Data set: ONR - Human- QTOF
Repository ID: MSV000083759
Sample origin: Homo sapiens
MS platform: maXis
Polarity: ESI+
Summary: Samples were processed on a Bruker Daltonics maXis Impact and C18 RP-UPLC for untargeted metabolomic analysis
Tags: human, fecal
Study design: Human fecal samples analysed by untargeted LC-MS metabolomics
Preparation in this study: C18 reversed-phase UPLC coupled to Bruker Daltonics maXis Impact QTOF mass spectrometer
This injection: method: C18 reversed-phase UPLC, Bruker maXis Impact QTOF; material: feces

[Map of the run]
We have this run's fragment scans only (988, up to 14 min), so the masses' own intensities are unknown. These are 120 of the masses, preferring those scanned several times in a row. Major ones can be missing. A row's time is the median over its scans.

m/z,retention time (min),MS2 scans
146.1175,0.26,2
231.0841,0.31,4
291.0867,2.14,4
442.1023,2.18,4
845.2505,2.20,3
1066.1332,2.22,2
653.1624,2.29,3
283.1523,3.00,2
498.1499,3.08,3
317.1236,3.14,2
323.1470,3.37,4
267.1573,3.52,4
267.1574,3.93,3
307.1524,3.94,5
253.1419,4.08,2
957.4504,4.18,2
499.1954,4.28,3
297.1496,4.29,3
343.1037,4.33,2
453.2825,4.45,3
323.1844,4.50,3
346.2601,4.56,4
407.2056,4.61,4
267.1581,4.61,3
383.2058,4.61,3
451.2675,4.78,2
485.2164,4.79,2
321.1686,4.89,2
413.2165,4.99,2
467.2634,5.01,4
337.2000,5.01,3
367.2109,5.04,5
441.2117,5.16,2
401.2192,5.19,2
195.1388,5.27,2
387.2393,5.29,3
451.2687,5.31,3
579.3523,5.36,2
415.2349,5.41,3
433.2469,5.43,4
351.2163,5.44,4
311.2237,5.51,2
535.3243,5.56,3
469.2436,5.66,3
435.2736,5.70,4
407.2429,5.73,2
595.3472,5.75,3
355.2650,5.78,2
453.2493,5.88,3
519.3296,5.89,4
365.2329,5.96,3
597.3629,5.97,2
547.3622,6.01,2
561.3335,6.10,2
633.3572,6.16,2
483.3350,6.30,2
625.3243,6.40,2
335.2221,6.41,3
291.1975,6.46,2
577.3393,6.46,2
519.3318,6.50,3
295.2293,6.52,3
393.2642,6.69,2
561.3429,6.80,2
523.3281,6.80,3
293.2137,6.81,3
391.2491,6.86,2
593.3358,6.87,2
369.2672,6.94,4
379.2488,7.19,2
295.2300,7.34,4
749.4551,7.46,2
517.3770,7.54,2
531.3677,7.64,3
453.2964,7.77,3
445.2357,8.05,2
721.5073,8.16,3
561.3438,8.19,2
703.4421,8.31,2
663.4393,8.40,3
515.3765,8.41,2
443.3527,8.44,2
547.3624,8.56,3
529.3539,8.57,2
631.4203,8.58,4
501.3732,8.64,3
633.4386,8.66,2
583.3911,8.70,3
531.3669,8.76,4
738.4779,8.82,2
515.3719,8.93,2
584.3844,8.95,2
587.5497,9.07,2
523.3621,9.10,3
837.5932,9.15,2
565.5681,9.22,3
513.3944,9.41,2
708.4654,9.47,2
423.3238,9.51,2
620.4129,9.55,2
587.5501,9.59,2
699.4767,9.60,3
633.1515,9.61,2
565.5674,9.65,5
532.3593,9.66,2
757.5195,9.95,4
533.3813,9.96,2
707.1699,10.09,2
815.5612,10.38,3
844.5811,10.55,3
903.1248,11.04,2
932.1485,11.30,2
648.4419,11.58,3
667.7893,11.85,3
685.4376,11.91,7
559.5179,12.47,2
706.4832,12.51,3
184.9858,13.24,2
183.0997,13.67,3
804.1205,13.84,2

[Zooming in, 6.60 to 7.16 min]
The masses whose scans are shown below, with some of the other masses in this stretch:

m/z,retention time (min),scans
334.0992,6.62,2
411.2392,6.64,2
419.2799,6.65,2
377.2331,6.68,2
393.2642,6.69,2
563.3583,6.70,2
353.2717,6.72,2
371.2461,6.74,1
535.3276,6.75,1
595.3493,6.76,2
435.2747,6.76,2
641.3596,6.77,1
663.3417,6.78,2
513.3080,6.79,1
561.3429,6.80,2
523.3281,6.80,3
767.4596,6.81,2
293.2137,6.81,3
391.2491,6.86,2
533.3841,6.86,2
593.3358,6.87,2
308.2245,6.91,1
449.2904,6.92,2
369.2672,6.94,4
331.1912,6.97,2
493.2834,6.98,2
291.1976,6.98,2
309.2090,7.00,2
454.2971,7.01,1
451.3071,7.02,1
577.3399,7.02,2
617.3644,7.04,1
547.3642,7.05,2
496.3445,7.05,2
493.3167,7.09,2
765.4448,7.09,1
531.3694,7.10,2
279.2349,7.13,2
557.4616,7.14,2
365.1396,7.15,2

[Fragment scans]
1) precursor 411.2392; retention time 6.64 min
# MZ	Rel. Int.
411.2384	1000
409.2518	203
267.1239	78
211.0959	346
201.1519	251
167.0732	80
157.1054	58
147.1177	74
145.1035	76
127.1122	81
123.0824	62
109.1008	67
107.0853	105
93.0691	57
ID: Ion formula probably C20H36NaO7+.
Fragment ions:
  123.0824 = C8H11O+
  127.1122 = C8H15O+
  145.1035 = C11H13+
  147.1177 = C11H15+
  167.0732 = C9H11O3+
  201.1519 = C11H21O3+
  267.1239 = C12H20NaO5+
  411.2384 = precursor

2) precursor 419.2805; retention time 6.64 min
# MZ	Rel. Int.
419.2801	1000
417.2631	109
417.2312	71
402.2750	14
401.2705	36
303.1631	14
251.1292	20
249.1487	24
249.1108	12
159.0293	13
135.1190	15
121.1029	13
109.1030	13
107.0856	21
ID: Precursor loses H2O to 401.2705. Low-mass fragments fit 135.1190 C10H15+, 121.1029 C9H13+, 109.1030 C8H13+.

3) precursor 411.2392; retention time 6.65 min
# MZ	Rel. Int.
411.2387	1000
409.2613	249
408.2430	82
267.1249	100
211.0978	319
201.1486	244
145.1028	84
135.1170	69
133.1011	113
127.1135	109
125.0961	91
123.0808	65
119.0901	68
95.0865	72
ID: Ion formula probably C20H36NaO7+.
Fragment ions:
  95.0865 = C7H11+
  123.0808 = C8H11O+
  127.1135 = C8H15O+
  145.1028 = C11H13+
  201.1486 = C11H21O3+
  267.1249 = C12H20NaO5+
  411.2387 = precursor

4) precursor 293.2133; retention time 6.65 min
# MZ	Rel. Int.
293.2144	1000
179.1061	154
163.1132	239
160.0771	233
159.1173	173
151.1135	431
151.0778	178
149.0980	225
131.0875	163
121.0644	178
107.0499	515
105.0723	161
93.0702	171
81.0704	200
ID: Ion formula C18H29O3+; adduct and structure open.
Fragment ions:
  81.0704 = C6H9+
  93.0702 = C7H9+
  105.0723 = C8H9+
  107.0499 = C7H7O+
  121.0644 = C8H9O+
  131.0875 = C10H11+
  149.0980 = C10H13O+
  151.0778 = C9H11O2+
  151.1135 = C10H15O+
  159.1173 = C12H15+
  163.1132 = C11H15O+
  179.1061 = C11H15O2+
  293.2144 = precursor

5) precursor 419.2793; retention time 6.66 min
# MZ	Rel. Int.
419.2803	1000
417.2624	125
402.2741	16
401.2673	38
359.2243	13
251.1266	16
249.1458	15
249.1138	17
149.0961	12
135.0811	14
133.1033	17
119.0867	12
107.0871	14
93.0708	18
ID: Formula candidates: C20H39N2O7+, score 0.40; C23H40NaO5+, score 0.18. Precursor loses H2O to 401.2673. Low-mass fragments fit 107.0871 C8H11+.

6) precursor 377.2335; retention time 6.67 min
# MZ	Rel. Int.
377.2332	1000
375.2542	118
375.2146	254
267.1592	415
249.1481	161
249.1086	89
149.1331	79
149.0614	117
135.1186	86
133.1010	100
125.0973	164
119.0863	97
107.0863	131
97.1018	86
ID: Ion C22H33O5+, likely [M+H]+ of C22H32O5; structure open. A better scan would help confirm this.
Fragment ions:
  97.1018 = C7H13+
  107.0863 = C8H11+
  119.0863 = C9H11+
  125.0973 = C8H13O+
  133.1010 = C10H13+
  135.1186 = C10H15+
  149.0614 = C9H9O2+
  149.1331 = C11H17+
  249.1481 = C15H21O3+
  267.1592 = C15H23O4+
  377.2332 = precursor

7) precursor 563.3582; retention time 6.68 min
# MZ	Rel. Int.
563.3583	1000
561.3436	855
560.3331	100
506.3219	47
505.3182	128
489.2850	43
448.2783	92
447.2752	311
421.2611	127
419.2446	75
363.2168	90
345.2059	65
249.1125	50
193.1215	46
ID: Formula candidates: C32H51O8+, score 0.68; C27H51N2O10+, score 0.21. Assuming C32H51O8+: assigned product ions: 505.3182 C29H45O7+, 489.2850 C28H41O7+, 447.2752 C26H39O6+, 421.2611 C24H37O6+, 419.2446 C24H35O6+, 363.2168 C21H31O5+, 345.2059 C21H29O4+, 249.1125 C14H17O4+, 193.1215 C12H17O2+.

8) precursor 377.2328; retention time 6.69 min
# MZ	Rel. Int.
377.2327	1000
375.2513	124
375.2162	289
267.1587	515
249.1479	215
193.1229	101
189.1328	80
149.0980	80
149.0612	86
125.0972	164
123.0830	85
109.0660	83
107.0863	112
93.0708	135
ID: Ion C22H33O5+, likely [M+H]+ of C22H32O5; structure open. A better scan would help confirm this.
Fragment ions:
  93.0708 = C7H9+
  107.0863 = C8H11+
  109.0660 = C7H9O+
  123.0830 = C8H11O+
  125.0972 = C8H13O+
  149.0612 = C9H9O2+
  149.0980 = C10H13O+
  193.1229 = C12H17O2+
  249.1479 = C15H21O3+
  267.1587 = C15H23O4+
  377.2327 = precursor

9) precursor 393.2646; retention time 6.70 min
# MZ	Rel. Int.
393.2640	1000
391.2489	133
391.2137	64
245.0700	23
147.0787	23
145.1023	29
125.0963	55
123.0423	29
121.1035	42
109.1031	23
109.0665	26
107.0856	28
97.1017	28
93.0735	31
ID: Ion formula probably C23H37O5+.
Fragment ions:
  97.1017 = C7H13+
  107.0856 = C8H11+
  109.0665 = C7H9O+
  109.1031 = C8H13+
  121.1035 = C9H13+
  125.0963 = C8H13O+
  145.1023 = C11H13+
  393.2640 = precursor

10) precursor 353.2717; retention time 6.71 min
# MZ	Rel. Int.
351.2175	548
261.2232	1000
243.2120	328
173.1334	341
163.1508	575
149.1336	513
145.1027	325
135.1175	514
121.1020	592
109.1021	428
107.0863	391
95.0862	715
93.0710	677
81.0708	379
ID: Tentatively the lipid MG 18:3 (C21H36O4, [M+H]+).
Fragment ions:
  81.0708 = C6H9+
  93.0710 = C7H9+
  95.0862 = C7H11+
  107.0863 = C8H11+
  109.1021 = C8H13+
  121.1020 = C9H13+
  135.1175 = C10H15+
  145.1027 = C11H13+
  149.1336 = C11H17+
  163.1508 = C12H19+
  173.1334 = C13H17+
  243.2120 = C18H27+
  261.2232 = C18H29O+ loss of C3H8O3

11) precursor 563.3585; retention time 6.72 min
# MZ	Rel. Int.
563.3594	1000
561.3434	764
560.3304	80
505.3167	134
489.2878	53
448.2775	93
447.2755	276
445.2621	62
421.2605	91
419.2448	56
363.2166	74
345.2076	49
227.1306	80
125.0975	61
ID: Formula candidates: C30H52NaO8+, score 0.33; C27H51N2O10+, score 0.13.

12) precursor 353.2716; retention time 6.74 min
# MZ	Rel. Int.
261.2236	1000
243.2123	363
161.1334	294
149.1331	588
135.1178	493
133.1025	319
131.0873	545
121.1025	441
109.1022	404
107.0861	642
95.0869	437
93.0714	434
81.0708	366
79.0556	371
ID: Probably MG 18:3, C21H36O4, as [M+H]+.
Fragment ions:
  79.0556 = C6H7+
  81.0708 = C6H9+
  93.0714 = C7H9+
  95.0869 = C7H11+
  107.0861 = C8H11+
  109.1022 = C8H13+
  121.1025 = C9H13+
  131.0873 = C10H11+
  133.1025 = C10H13+
  135.1178 = C10H15+
  149.1331 = C11H17+
  161.1334 = C12H17+
  243.2123 = C18H27+
  261.2236 = C18H29O+ loss of C3H8O3

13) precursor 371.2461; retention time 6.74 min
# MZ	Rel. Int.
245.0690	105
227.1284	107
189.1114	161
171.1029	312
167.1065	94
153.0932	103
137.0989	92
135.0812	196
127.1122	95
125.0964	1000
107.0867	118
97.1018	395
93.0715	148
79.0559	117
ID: Ion C20H35O6+, likely [M+H]+ of C20H34O6; structure open. A better scan would help confirm this.
Fragment ions:
  79.0559 = C6H7+
  93.0715 = C7H9+
  97.1018 = C7H13+
  107.0867 = C8H11+
  125.0964 = C8H13O+
  127.1122 = C8H15O+
  135.0812 = C9H11O+
  137.0989 = C9H13O+
  153.0932 = C9H13O2+
  167.1065 = C10H15O2+
  171.1029 = C9H15O3+
  189.1114 = C9H17O4+
  227.1284 = C12H19O4+

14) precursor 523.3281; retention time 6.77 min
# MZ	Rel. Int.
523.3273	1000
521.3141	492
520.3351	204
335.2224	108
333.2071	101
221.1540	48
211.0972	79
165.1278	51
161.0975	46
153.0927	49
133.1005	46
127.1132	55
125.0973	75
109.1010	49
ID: No confident match or formula.

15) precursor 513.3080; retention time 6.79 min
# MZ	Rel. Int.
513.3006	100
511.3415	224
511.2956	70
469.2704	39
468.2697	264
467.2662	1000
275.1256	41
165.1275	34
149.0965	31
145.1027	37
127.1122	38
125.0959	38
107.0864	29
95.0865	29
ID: Formula candidates: C27H45O9+, score 0.30. Precursor loses C2H6O to 467.2662.

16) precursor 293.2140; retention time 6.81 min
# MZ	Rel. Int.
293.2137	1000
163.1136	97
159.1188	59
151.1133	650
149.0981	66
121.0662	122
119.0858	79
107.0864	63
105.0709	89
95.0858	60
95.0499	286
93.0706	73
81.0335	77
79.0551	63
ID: Ion formula C18H29O3+; adduct and structure open. A better scan would help confirm this.
Fragment ions:
  79.0551 = C6H7+
  81.0335 = C5H5O+
  93.0706 = C7H9+
  95.0499 = C6H7O+
  95.0858 = C7H11+
  105.0709 = C8H9+
  107.0864 = C8H11+
  119.0858 = C9H11+
  121.0662 = C8H9O+
  149.0981 = C10H13O+
  151.1133 = C10H15O+
  159.1188 = C12H15+
  163.1136 = C11H15O+
  293.2137 = precursor

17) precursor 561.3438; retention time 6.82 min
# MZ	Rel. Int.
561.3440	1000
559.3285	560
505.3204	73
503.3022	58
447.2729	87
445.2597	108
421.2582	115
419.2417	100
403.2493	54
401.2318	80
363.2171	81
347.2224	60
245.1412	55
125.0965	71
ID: Formula candidates: C32H49O8+, score 0.78; C27H49N2O10+, score 0.12. Assuming C32H49O8+: assigned ions: 505.3204 C29H45O7+, 503.3022 C29H43O7+, 447.2729 C26H39O6+, 445.2597 C26H37O6+, 421.2582 C24H37O6+, 419.2417 C24H35O6+, 403.2493 C24H35O5+, 401.2318 C24H33O5+, 363.2171 C21H31O5+, 347.2224 C21H31O4+, 245.1412 C12H21O5+, 125.0965 C8H13O+.

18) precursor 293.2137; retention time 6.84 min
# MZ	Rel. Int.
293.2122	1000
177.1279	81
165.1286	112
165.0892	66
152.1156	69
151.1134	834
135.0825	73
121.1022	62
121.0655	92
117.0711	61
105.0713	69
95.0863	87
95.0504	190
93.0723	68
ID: Ion formula C18H29O3+; adduct and structure open.
Fragment ions:
  93.0723 = C7H9+
  95.0504 = C6H7O+
  95.0863 = C7H11+
  105.0713 = C8H9+
  117.0711 = C9H9+
  121.0655 = C8H9O+
  121.1022 = C9H13+
  135.0825 = C9H11O+
  151.1134 = C10H15O+
  165.1286 = C11H17O+
  177.1279 = C12H17O+
  293.2122 = precursor

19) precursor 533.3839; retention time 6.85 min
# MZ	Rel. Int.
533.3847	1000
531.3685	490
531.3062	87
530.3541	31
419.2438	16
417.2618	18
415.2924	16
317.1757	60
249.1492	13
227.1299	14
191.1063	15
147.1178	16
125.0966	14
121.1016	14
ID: Formula candidates: C32H53O6+, score 0.45.

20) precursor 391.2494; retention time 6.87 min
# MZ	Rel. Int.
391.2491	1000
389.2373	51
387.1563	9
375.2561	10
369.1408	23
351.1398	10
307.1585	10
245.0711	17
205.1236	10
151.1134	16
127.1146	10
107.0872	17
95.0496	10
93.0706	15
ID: Ion formula probably C21H36NaO5+. A better scan would help confirm this.

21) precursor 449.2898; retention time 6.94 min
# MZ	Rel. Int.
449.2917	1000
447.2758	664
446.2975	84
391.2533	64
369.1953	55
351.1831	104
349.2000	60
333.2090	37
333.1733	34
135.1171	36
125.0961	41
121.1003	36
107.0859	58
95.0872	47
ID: Formula candidates: C26H41O6+, score 0.32; C24H42NaO6+, score 0.11. Low-mass fragments fit 95.0872 C7H11+.

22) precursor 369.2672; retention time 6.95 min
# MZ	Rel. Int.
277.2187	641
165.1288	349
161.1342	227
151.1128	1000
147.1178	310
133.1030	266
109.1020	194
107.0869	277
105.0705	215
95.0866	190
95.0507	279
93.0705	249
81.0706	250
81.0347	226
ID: Probably MG 18:3;O, C21H36O5, as [M+H]+.
Fragment ions:
  81.0347 = C5H5O+
  81.0706 = C6H9+
  93.0705 = C7H9+
  95.0507 = C6H7O+
  95.0866 = C7H11+
  105.0705 = C8H9+
  107.0869 = C8H11+
  109.1020 = C8H13+
  133.1030 = C10H13+
  147.1178 = C11H15+
  151.1128 = C10H15O+
  161.1342 = C12H17+
  165.1288 = C11H17O+
  277.2187 = C18H29O2+ loss of C3H8O3

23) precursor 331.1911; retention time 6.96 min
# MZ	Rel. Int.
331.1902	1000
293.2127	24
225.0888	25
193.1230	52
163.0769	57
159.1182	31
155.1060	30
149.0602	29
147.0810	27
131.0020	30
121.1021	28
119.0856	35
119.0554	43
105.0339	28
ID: Ion formula probably C18H28NaO4+. This ion alone may not settle the call.
Fragment ions:
  105.0339 = C7H5O+
  121.1021 = C9H13+
  147.0810 = C10H11O+
  159.1182 = C12H15+
  163.0769 = C10H11O2+
  331.1902 = precursor

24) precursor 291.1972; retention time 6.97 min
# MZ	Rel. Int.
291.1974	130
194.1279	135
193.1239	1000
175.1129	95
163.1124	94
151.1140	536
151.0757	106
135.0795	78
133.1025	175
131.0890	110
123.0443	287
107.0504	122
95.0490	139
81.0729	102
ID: Ion formula probably C18H27O3+.
Fragment ions:
  95.0490 = C6H7O+
  107.0504 = C7H7O+
  123.0443 = C7H7O2+
  133.1025 = C10H13+
  135.0795 = C9H11O+
  151.0757 = C9H11O2+
  151.1140 = C10H15O+
  163.1124 = C11H15O+
  175.1129 = C12H15O+
  193.1239 = C12H17O2+ loss of C6H10O
  291.1974 = precursor
Possible structures for C18H26O3 [M+H]+ (probability):
  oxabolone, CC12CCC3C4CCC(=O)C(O)=C4CCC3C1CCC2O, p=10%
  12-[(1Z,3Z)-hexa-1,3-dienoxy]dodeca-6,9,11-trienoic acid, CCC=CC=COC=CC=CCC=CCCCCC(=O)O, p=5%
  none of these, p=85%

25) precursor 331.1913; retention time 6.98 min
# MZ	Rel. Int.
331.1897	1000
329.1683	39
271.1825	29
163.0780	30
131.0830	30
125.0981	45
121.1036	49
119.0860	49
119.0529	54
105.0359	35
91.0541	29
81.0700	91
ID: Ion formula C20H27O4+; adduct and structure open.
Fragment ions:
  81.0700 = C6H9+
  91.0541 = C7H7+
  105.0359 = C7H5O+
  119.0860 = C9H11+
  121.1036 = C9H13+
  125.0981 = C8H13O+
  163.0780 = C10H11O2+
  331.1897 = precursor

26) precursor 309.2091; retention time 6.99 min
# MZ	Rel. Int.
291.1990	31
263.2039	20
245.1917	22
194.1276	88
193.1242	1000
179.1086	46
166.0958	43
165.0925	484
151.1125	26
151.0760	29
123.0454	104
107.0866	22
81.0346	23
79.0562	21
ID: Ion formula probably C18H29O4+.
Fragment ions:
  123.0454 = C7H7O2+
  165.0925 = C10H13O2+
  179.1086 = C11H15O2+
  193.1242 = C12H17O2+

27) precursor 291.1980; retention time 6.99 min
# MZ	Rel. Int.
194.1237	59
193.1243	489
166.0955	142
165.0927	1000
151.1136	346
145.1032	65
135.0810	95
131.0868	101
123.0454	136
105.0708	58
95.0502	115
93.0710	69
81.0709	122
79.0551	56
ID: Ion formula C18H27O3+; adduct and structure open.
Fragment ions:
  79.0551 = C6H7+
  81.0709 = C6H9+
  93.0710 = C7H9+
  95.0502 = C6H7O+
  105.0708 = C8H9+
  123.0454 = C7H7O2+
  131.0868 = C10H11+
  135.0810 = C9H11O+
  145.1032 = C11H13+
  151.1136 = C10H15O+
  165.0927 = C10H13O2+
  193.1243 = C12H17O2+ loss of C6H10O

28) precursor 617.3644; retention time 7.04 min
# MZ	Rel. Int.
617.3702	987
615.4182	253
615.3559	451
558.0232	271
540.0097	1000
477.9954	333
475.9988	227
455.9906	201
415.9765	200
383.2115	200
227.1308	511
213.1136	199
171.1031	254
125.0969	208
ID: Not annotated.

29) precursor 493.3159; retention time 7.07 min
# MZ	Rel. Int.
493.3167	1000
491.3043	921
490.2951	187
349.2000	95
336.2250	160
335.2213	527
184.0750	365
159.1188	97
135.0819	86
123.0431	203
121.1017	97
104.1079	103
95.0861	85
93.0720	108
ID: Low-mass fragments fit 104.1079 C5H14NO+, 93.0720 C7H9+.

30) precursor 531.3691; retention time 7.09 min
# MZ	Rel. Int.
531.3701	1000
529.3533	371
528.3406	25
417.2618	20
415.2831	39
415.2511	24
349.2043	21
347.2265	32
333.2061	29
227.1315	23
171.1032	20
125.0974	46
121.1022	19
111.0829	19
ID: Ion formula probably C30H52NaO6+. A better scan would help confirm this.

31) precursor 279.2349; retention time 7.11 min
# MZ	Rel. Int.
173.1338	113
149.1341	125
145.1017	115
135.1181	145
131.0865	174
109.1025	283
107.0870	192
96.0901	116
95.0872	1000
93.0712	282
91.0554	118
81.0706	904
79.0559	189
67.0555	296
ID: Ion formula C18H31O2+; adduct and structure open. Likely class: Fatty Acyls.
Fragment ions:
  67.0555 = C5H7+
  79.0559 = C6H7+
  81.0706 = C6H9+
  91.0554 = C7H7+
  93.0712 = C7H9+
  95.0872 = C7H11+
  107.0870 = C8H11+
  109.1025 = C8H13+
  131.0865 = C10H11+
  135.1181 = C10H15+
  145.1017 = C11H13+
  149.1341 = C11H17+

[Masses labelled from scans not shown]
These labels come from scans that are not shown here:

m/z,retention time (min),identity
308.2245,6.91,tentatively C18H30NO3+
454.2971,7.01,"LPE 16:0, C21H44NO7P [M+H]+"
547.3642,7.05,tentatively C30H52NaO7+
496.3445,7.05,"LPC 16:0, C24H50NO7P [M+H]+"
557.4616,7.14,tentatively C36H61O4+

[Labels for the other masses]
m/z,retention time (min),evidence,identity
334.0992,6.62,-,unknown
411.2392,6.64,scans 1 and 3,tentatively C20H36NaO7+
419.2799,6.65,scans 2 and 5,unknown
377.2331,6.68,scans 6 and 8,probably C22H32O5 [M+H]+
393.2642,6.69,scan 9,tentatively C23H37O5+
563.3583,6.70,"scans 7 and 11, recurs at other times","unknown (perhaps background, or a peak's tail)"
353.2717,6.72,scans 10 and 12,"likely MG 18:3, C21H36O4 [M+H]+"
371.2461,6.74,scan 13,probably C20H34O6 [M+H]+
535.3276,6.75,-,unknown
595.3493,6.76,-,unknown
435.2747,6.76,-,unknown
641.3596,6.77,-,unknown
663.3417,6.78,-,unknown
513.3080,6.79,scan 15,unknown
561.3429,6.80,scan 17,unknown
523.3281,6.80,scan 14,unknown
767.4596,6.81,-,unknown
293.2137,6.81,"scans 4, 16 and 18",C18H29O3+
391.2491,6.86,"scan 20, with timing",probably [M+Na]+ of the molecule that gives 369.2672 (likely MG 18:3;O)
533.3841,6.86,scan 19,unknown
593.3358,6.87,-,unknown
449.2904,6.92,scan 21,unknown
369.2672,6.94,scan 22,"likely MG 18:3;O, C21H36O5 [M+H]+"
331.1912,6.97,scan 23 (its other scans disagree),tentatively C18H28NaO4+
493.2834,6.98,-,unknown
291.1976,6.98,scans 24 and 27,tentatively C18H27O3+
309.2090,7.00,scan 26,tentatively C18H29O4+
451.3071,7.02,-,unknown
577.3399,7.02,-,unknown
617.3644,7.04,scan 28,unknown
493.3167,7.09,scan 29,unknown
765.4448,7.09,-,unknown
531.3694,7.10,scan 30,tentatively C30H52NaO6+
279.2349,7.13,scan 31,C18H31O2+
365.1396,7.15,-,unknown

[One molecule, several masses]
- At 6.94 min, 2 masses probably come from one molecule, likely MG 18:3;O (C21H36O5): 369.2672 [M+H]+ and 391.2491 [M+Na]+.